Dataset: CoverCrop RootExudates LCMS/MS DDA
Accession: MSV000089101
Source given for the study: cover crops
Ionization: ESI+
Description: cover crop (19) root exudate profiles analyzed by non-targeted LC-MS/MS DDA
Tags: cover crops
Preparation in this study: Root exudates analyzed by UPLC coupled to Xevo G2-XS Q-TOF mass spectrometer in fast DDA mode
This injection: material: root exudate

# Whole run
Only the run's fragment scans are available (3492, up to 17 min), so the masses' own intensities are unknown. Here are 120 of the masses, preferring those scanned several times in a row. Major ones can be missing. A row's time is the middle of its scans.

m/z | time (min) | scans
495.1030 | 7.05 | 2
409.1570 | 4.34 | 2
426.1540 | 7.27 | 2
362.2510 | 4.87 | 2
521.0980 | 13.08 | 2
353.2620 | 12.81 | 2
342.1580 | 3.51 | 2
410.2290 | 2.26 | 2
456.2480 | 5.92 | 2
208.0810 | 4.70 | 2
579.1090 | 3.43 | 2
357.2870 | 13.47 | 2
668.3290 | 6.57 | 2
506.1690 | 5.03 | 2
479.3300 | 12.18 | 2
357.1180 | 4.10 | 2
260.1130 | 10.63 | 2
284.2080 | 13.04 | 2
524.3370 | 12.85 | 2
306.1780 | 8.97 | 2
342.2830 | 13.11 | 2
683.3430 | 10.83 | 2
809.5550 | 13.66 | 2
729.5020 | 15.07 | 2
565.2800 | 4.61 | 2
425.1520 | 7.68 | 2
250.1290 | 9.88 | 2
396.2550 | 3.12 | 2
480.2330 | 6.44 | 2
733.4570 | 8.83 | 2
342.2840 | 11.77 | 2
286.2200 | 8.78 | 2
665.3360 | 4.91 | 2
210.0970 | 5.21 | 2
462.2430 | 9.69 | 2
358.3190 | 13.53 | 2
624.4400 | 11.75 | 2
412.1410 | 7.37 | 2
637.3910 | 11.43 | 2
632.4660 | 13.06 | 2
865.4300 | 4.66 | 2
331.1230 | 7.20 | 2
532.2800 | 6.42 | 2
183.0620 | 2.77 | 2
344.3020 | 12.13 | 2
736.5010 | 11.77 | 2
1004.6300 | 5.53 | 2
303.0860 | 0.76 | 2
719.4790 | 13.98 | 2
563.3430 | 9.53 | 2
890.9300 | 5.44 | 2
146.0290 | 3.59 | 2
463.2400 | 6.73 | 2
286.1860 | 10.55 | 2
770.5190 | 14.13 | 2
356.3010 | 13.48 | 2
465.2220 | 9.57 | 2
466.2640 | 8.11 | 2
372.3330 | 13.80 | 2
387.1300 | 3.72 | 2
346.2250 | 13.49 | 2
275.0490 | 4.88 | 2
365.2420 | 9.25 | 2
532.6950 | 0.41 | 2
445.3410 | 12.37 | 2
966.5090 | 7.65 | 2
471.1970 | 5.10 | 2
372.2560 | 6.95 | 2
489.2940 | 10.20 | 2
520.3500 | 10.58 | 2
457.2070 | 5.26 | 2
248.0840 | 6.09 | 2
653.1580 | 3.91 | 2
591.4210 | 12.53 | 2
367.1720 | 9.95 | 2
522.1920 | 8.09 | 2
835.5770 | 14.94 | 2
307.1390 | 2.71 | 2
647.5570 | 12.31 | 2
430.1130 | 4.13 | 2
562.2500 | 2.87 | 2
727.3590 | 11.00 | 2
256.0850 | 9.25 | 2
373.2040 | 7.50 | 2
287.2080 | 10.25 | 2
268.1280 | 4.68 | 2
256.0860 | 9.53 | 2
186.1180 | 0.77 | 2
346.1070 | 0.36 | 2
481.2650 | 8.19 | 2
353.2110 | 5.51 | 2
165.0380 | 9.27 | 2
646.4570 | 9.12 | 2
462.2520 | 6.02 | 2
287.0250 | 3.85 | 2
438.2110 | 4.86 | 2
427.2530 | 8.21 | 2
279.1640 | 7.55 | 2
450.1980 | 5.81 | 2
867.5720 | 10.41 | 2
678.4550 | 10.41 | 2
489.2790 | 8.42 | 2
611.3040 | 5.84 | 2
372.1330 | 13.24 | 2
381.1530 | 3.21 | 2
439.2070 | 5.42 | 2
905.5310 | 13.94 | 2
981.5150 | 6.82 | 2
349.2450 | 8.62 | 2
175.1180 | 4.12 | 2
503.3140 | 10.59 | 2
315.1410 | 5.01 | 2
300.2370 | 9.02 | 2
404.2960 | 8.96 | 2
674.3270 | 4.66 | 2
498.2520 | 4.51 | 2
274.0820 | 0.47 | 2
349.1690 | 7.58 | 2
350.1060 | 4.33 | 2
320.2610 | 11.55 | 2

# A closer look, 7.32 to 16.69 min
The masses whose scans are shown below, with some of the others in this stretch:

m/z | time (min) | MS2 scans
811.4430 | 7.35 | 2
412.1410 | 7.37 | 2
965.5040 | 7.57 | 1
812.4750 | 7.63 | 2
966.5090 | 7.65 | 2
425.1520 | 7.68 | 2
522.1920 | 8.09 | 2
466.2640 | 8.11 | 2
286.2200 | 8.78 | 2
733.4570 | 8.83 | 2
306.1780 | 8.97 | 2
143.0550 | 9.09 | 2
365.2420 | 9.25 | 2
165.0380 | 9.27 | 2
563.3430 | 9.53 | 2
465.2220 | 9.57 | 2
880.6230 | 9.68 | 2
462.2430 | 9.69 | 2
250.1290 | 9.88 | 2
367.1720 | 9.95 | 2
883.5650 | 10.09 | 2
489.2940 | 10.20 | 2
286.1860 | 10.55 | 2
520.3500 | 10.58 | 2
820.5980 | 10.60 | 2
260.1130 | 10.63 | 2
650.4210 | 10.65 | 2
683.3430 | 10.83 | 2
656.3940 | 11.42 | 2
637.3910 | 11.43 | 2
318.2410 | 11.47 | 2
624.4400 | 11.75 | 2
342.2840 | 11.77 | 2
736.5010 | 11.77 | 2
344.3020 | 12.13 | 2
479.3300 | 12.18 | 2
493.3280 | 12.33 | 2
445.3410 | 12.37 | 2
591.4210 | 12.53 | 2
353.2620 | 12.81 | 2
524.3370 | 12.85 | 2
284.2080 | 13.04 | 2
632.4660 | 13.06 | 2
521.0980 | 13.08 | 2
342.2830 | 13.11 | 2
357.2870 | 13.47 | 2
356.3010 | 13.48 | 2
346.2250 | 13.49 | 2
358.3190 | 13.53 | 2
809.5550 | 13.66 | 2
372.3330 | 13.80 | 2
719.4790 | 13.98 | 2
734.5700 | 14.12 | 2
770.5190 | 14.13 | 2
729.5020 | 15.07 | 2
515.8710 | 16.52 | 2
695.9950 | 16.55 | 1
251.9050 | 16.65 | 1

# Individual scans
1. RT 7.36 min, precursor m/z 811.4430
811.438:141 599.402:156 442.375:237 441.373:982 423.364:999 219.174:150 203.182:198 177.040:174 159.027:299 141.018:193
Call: Likely CC1(C)CC(O)C2(C)CCC3(C)C(=CCC4C5(C)CCC(OC6OC(C(=O)O)C(O)C(O)C6OC6OC(C(=O)O)C(O)C(O)C6O)C(C)(CO)C5CCC43C)C2C1 or a close isomer (C42H66O15, [M+H]+). (p = 0.73).
Peaks: 141.018 C6H5O4+; 177.040 C6H9O6+; 219.174 C15H23O+; 423.364 C30H47O+; 441.373 C30H49O2+; 599.402 C29H59O12+
Chance of each structure for C42H66O15 [M+H]+: 10% CC1(C)CC(O)C2(C)CCC3(C)C(=CCC4C5(C)CCC(OC6OC(C(=O)O)C(O)C(O)C6OC6OC(C(=O)O)C(O)C(O)C6O)C(C)(CO)C5CCC43C)C2C1; 90% none of these

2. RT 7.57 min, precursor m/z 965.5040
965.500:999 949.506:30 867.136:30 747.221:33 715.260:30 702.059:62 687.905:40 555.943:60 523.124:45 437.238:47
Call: Tentative composition C48H78NaO18+. This ion alone may not settle the call.

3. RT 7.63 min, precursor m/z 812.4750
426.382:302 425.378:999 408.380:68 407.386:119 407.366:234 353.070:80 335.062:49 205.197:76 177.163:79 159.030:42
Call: Tentative composition C42H70NO14+. (p = 0.62).
Peaks: 159.030 C6H7O5+; 177.163 C13H21+; 335.062 C12H15O11+; 353.070 C12H17O12+; 407.366 C30H47+; 407.386 C27H51O2+; 408.380 C26H50NO2+; 425.378 C30H49O+

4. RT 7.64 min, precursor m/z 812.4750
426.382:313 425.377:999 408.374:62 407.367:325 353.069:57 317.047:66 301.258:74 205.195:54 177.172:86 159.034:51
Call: Tentative composition C42H70NO14+. (p = 0.62).
Peaks: 205.195 C15H25+; 407.367 C30H47+; 425.377 C30H49O+

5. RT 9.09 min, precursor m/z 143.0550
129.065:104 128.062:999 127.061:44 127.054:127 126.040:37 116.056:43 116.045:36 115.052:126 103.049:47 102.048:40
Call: Tentative composition C4H7N4O2+. Some main peaks are unassigned, so the spectrum may be mixed.

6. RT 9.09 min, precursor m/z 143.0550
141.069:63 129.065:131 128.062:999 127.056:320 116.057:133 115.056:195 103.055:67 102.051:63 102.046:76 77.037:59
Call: Tentative composition C4H7N4O2+. Some main peaks are unassigned, so the spectrum may be mixed.

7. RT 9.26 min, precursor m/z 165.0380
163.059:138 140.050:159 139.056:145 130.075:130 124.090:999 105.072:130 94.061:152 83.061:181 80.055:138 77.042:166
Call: Tentative composition C4H6N4NaO2+. This ion alone may not settle the call.

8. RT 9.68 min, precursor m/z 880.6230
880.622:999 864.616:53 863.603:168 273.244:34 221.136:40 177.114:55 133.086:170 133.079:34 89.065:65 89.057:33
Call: Tentative composition C42H90NO17+.

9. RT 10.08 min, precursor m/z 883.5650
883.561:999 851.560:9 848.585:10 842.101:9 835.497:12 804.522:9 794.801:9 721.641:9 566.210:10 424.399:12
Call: Tentative composition C42H84NaO17+. This ion alone may not settle the call.

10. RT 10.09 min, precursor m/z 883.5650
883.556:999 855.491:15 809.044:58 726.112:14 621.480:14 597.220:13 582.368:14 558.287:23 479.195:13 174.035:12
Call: Tentative composition C42H84NaO17+. This ion alone may not settle the call.

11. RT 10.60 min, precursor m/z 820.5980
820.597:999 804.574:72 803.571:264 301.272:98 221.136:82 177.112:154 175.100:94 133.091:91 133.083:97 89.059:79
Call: Tentative composition C40H86NO15+. (p = 0.74).
Peaks: 89.059 C4H9O2+; 177.112 C8H17O4+; 301.272 C18H37O3+; 803.571 C40H83O15+ (loss of NH3); 820.597 precursor

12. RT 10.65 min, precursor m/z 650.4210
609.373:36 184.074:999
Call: Tentatively the lipid PC 28:5 (C36H62NO8P, [M+H-H2O]+). (p = 0.57).
Peaks: 184.074 C5H15NO4P+

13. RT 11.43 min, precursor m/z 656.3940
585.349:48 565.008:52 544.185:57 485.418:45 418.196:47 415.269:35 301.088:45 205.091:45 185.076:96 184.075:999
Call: Tentative composition C34H59NO9P+. (p = 0.61).
Peaks: 418.196 C19H33NO7P+

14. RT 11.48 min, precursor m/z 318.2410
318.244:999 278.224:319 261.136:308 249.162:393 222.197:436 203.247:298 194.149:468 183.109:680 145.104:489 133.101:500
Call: Tentative composition C20H32NO2+.

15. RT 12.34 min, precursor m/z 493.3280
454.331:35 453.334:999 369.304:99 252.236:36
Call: Tentative composition C30H46NaO4+. (p = 0.57).
Chance of each structure for C30H46O4 [M+Na]+: 10% 23-hydroxyganoderic acid S, CC(=CC(O)CC(C)C1CCC2(C)C3=CCC4C(C)(CCC(O)C4(C)C)C3=CCC12C)C(=O)O; 90% none of these

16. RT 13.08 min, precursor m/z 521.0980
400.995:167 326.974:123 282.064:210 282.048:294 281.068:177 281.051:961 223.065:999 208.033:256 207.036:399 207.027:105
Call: Reads as siloxane background ion. This scan alone may not settle the call. (p = 0.93)

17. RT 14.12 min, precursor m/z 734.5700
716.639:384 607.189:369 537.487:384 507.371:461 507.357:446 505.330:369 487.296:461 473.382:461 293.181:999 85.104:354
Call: Tentative composition C40H81NO8P+.

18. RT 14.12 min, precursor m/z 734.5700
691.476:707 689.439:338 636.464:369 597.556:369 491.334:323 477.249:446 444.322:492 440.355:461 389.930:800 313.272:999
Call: Tentative composition C40H81NO8P+. (p = 0.61).
Peaks: 313.272 C19H37O3+; 444.322 C24H47NO4P+; 636.464 C33H67NO8P+ (loss of C7H14)

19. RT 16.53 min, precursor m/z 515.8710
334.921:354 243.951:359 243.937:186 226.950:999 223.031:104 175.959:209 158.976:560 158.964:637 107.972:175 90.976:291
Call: Reads as inorganic or metal-containing ion. (p = 0.65)

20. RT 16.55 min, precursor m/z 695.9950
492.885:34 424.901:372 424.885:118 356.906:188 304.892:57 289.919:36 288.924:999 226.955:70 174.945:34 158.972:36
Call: Reads as inorganic or metal-containing ion. (p = 0.65)

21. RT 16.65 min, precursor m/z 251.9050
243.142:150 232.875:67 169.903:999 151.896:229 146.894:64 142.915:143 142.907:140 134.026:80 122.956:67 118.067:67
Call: Reads as inorganic or metal-containing ion. (p = 0.65)

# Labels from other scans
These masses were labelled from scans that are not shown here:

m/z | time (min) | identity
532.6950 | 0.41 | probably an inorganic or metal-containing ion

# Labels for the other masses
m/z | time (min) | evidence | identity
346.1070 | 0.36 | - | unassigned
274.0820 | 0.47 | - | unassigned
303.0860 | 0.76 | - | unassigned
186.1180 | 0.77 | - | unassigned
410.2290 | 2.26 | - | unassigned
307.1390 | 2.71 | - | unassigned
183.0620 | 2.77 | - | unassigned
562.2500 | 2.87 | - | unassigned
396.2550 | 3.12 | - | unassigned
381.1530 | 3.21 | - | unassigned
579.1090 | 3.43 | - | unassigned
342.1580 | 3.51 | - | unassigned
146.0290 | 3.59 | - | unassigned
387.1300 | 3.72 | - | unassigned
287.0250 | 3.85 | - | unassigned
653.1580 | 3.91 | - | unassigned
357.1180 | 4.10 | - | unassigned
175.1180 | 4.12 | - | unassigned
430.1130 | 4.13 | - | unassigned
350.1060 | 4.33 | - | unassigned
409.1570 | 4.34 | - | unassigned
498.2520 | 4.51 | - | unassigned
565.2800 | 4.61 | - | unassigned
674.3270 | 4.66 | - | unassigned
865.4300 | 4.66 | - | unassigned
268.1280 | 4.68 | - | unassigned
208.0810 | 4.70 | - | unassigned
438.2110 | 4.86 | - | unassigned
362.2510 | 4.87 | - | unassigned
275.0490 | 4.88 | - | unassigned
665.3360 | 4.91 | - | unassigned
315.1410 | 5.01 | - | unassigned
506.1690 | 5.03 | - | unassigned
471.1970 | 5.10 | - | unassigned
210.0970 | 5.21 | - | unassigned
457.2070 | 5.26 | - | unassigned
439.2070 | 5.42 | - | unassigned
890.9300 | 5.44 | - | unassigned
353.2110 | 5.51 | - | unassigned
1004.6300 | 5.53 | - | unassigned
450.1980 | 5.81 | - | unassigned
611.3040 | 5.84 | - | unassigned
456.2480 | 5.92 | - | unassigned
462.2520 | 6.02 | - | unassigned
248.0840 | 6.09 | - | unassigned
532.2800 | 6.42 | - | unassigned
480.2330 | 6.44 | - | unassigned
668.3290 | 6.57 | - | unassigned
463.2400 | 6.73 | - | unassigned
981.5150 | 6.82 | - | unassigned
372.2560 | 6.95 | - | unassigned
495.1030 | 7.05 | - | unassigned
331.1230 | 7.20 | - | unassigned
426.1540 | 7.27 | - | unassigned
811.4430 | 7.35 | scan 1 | likely CC1(C)CC(O)C2(C)CCC3(C)C(=CCC4C5(C)CCC(OC6OC(C(=O)O)C(O)C(O)C6OC6OC(C(=O)O)C(O)C(O)C6O)C(C)(CO)C5CCC43C)C2C1 or an isomer, C42H66O15 [M+H]+
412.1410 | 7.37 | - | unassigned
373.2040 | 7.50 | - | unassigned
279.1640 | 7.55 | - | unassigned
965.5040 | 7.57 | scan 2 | tentatively C48H78NaO18+
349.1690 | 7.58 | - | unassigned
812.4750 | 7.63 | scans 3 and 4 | tentatively C42H70NO14+
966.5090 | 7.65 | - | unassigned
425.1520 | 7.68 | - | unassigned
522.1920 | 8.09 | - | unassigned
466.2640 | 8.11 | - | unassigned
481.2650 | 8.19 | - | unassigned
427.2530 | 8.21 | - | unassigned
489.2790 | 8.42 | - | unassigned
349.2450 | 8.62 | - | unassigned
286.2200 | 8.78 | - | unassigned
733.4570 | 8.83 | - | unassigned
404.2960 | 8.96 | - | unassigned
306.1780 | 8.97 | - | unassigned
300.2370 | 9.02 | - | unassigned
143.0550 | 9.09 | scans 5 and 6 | tentatively C4H7N4O2+ (the spectrum may be mixed)
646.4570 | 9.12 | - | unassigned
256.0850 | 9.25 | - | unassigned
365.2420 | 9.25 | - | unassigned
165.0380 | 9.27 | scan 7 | tentatively C4H6N4NaO2+
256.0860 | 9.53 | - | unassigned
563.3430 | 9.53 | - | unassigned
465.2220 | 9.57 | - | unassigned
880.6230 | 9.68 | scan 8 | tentatively C42H90NO17+
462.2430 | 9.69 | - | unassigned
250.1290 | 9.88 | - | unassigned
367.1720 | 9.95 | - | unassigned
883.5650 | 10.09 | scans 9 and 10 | tentatively C42H84NaO17+
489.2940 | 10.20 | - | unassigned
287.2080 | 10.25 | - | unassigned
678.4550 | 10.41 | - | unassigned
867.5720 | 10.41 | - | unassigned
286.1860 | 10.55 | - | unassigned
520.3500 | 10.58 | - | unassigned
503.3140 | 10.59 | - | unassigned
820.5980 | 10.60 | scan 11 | tentatively C40H86NO15+
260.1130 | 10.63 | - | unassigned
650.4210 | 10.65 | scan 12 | tentatively PC 28:5, C36H62NO8P [M+H-H2O]+
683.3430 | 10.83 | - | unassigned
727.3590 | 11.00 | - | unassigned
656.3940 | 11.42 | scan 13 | tentatively C34H59NO9P+
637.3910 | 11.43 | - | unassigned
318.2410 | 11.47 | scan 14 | tentatively C20H32NO2+
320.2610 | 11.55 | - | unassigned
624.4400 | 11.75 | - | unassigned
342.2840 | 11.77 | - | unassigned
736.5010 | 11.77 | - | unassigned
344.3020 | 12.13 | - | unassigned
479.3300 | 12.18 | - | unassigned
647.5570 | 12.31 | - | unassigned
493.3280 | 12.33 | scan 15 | tentatively C30H46NaO4+
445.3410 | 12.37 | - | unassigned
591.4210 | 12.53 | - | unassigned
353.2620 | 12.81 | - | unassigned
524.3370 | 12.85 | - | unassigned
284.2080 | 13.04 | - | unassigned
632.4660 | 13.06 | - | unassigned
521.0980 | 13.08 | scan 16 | probably a siloxane background ion
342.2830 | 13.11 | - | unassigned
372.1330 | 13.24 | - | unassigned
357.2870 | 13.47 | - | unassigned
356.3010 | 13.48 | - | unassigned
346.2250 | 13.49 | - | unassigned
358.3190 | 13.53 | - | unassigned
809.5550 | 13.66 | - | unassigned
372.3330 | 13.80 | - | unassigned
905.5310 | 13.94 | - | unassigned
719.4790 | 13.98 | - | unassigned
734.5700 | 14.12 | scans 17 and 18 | tentatively C40H81NO8P+
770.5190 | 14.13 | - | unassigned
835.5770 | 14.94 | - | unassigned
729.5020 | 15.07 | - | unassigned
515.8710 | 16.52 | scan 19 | probably an inorganic or metal-containing ion
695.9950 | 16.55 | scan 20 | probably an inorganic or metal-containing ion
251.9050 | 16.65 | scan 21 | probably an inorganic or metal-containing ion